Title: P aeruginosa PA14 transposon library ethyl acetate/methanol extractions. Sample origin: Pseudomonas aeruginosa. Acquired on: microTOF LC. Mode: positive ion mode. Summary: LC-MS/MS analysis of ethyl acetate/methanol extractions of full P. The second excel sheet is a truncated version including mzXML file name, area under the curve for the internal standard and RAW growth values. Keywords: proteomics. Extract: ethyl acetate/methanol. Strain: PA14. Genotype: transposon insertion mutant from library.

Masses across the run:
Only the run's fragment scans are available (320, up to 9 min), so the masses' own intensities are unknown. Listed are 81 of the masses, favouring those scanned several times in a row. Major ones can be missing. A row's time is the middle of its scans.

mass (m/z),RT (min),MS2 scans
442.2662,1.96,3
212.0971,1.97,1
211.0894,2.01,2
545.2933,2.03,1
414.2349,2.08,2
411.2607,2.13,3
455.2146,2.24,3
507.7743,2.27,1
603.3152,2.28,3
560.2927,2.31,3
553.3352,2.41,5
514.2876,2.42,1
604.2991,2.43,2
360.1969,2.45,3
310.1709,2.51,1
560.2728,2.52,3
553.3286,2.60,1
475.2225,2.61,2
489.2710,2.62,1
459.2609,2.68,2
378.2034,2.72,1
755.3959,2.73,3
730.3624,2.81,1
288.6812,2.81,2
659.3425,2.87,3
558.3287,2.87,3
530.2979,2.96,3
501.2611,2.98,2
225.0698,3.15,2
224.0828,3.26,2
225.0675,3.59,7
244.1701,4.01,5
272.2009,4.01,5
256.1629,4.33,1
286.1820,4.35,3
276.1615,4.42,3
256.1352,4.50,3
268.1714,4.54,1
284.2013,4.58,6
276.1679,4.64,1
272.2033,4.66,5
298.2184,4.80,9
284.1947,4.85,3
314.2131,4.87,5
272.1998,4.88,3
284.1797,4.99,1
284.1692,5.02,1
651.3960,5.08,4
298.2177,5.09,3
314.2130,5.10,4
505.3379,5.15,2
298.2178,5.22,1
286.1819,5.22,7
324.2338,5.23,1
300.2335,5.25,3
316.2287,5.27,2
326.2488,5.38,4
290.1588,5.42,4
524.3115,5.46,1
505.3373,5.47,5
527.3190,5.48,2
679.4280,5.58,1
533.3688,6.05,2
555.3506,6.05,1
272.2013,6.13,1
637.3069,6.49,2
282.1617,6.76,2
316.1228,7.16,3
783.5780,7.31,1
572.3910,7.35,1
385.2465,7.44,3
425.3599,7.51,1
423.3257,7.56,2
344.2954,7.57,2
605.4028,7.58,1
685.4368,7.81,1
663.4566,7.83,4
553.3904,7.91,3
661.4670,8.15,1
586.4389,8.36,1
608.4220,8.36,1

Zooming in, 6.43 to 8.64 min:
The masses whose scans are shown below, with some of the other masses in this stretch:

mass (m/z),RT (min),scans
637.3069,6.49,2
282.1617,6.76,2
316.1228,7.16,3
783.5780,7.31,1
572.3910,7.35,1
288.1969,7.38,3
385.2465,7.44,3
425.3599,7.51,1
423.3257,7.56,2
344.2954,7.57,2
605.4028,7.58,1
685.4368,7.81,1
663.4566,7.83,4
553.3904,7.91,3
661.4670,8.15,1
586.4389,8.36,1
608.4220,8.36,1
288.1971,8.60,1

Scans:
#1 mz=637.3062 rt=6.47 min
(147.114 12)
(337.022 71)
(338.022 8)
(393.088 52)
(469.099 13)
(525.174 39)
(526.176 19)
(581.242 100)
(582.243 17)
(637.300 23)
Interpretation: Ion formula probably C33H51O8P2+.
Peak formulas, by exact mass:
637.300 C33H51O8P2+ precursor
581.242 C29H43O8P2+ loss of C4H8
525.174 C25H35O8P2+
393.088 C15H23O8P2+
Chance of each structure for C33H50O8P2 [M+H]+:
CC(C)(C)c1ccc(OP2(=O)OCC3(CO2)COP(=O)(Oc2ccc(C(C)(C)C)cc2C(C)(C)C)OC3)c(C(C)(C)C)c1 (47%)
not listed (53%)

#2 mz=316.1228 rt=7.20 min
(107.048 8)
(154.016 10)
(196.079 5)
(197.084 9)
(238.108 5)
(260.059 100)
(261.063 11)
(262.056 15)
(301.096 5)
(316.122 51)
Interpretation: [M+H]+ of C17H18ClN3O, probably Bumetrizole, Cc1cc(-n2nc3ccc(Cl)cc3n2)c(O)c(C(C)(C)C)c1. Likely class: Azoles.
Peak formulas, by exact mass:
316.122 C17H19ClN3O+ precursor
260.059 C13H11ClN3O+ from *c1cc(C)cc(-n2nc3ccc(Cl)cc3n2)c1O
197.084 C10H14ClN2+
154.016 C6H5ClN3+ from *n1nc2ccc(Cl)cc2n1
107.048 C7H7O+
Chance of each structure for C17H18ClN3O [M+H]+:
Bumetrizole, Cc1cc(-n2nc3ccc(Cl)cc3n2)c(O)c(C(C)(C)C)c1 (84%)
not listed (16%)

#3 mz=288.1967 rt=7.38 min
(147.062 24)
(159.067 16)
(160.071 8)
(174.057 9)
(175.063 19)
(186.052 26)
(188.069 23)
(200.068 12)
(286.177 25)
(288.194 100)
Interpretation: Ion formula C18H26NO2+; adduct and structure open. This scan alone may not settle the call.

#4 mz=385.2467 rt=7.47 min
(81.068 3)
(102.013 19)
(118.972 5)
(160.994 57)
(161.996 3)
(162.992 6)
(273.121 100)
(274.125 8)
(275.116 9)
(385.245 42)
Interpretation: Likely formula C19H36N4S2 ([M+H]+, ion C19H37N4S2+).
Peak formulas, by exact mass:
385.245 C19H37N4S2+ precursor
273.121 C11H21N4S2+
118.972 C2H3N2S2+
Chance of each structure for C19H36N4S2 [M+H]+:
4,6-bis(octylsulfanyl)-1,3,5-triazin-2-amine, CCCCCCCCSc1nc(N)nc(SCCCCCCCC)n1 (23%)
6-(dioctylamino)-1H-1,3,5-triazine-2,4-dithione, CCCCCCCCN(CCCCCCCC)c1nc(=S)[nH]c(=S)[nH]1 (9%)
CCCCC(CC)CSc1nc(N)nc(SCC(CC)CCCC)n1 (in silico) (7%)
6-[bis(2-ethylhexyl)amino]-1H-1,3,5-triazine-2,4-dithione, CCCCC(CC)CN(CC(CC)CCCC)c1nc(=S)[nH]c(=S)[nH]1 (3%)
not listed (58%)

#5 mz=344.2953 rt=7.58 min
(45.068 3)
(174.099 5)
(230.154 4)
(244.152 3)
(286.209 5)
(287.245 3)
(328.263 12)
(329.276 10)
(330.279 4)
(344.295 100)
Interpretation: Ion formula probably C23H38NO+. This scan alone may not settle the call.
Peak formulas, by exact mass:
344.295 C23H38NO+ precursor
328.263 C22H34NO+ loss of CH4
230.154 C15H20NO+
45.068 C3H9+

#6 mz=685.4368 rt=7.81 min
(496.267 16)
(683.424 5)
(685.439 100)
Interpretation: [M+Na]+ of C42H63O4P; a weak lead is Tris(2,4-di-tert-butylphenyl)phosphate, CC(C)(C)c1ccc(OP(=O)(Oc2ccc(C(C)(C)C)cc2C(C)(C)C)Oc2ccc(C(C)(C)C)cc2C(C)(C)C)c(C(C)(C)C)c1 or something close to it. This ion alone may not settle the call.

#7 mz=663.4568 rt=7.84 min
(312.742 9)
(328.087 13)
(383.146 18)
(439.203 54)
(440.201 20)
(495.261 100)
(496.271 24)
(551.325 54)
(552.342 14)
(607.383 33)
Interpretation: Comes out with scan 6, and together they fit one molecule, C42H63O4P, as [M+Na]+ there and [M+H]+ here. [M+H]+ of C42H63O4P, probably Tris(2,4-di-tert-butylphenyl)phosphate, CC(C)(C)c1ccc(OP(=O)(Oc2ccc(C(C)(C)C)cc2C(C)(C)C)Oc2ccc(C(C)(C)C)cc2C(C)(C)C)c(C(C)(C)C)c1.
Peak formulas, by exact mass:
551.325 C34H48O4P+
495.261 C30H40O4P+
439.203 C26H32O4P+
Chance of each structure for C42H63O4P [M+H]+:
Tris(2,4-di-tert-butylphenyl)phosphate, CC(C)(C)c1ccc(OP(=O)(Oc2ccc(C(C)(C)C)cc2C(C)(C)C)Oc2ccc(C(C)(C)C)cc2C(C)(C)C)c(C(C)(C)C)c1 (81%)
not listed (19%)

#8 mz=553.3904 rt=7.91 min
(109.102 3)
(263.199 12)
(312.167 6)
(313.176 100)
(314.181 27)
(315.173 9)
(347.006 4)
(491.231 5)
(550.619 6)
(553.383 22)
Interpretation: Ion formula probably C30H58NaO5S+. Much of the strong signal is not assigned to this ion.

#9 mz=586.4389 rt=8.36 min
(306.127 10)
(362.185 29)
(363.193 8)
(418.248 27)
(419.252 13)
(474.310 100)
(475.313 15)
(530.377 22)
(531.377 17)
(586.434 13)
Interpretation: Likely formula C36H60NO3P ([M+H]+, ion C36H61NO3P+). Likely class: Benzene and substituted derivatives.
Peak formulas, by exact mass:
586.434 C36H61NO3P+ precursor
530.377 C32H53NO3P+ loss of C4H8
474.310 C28H45NO3P+
418.248 C24H37NO3P+
362.185 C20H29NO3P+
Chance of each structure for C36H60NO3P [M+H]+:
CCCCN(CCCC)P(=O)(Oc1ccc(C(C)(C)C)cc1C(C)(C)C)Oc1ccc(C(C)(C)C)cc1C(C)(C)C (in silico) (11%)
CC(C)(C)c1cc(C(C)(C)C)c(OP(N)(=O)Oc2c(C(C)(C)C)cc(C(C)(C)C)cc2C(C)(C)C)c(C(C)(C)C)c1 (in silico) (3%)
not listed (86%)

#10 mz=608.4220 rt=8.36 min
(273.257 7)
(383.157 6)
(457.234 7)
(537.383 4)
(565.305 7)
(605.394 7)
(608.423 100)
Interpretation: Elutes with scan 9, and the two masses fit one molecule, C36H60NO3P, as [M+H]+ there and [M+Na]+ here. That would make the ion C36H60NNaO3P+.

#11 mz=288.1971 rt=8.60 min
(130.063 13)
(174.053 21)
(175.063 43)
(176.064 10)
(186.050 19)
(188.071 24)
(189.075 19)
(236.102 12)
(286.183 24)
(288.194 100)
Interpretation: Ion formula probably C18H26NO2+.

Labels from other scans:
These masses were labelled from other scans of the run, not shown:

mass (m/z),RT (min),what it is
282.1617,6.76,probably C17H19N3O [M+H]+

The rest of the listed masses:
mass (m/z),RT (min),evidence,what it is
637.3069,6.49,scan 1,tentatively C33H51O8P2+
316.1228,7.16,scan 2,"likely Bumetrizole, C17H18ClN3O [M+H]+, usually a lab contaminant"
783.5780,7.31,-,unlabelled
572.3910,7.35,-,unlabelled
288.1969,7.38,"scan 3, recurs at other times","probably C18H26NO2+ (perhaps background, or a peak's tail)"
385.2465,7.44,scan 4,probably C19H36N4S2 [M+H]+
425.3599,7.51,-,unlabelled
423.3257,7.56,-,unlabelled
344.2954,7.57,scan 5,tentatively C23H38NO+
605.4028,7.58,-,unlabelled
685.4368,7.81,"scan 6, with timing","probably [M+Na]+ of the molecule that gives 663.4566 (likely Tris(2,4-di-tert-butylphenyl)phosphate), usually a lab contaminant"
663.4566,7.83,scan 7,"likely Tris(2,4-di-tert-butylphenyl)phosphate, C42H63O4P [M+H]+, usually a lab contaminant"
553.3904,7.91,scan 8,tentatively C30H58NaO5S+ (the spectrum may be mixed)
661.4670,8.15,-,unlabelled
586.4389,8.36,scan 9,probably C36H60NO3P [M+H]+
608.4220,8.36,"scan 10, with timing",probably [M+Na]+ of the molecule that gives 586.4389 (C36H60NO3P)
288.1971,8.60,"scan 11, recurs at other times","tentatively C18H26NO2+ (perhaps background, or a peak's tail)"

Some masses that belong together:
- At 7.83 min, 2 masses probably come from one molecule, likely Tris(2,4-di-tert-butylphenyl)phosphate (C42H63O4P), usually a lab contaminant: 663.4566 [M+H]+ and 685.4368 [M+Na]+.
- At 8.36 min, 2 masses probably come from one molecule, C36H60NO3P: 586.4389 [M+H]+ and 608.4220 [M+Na]+.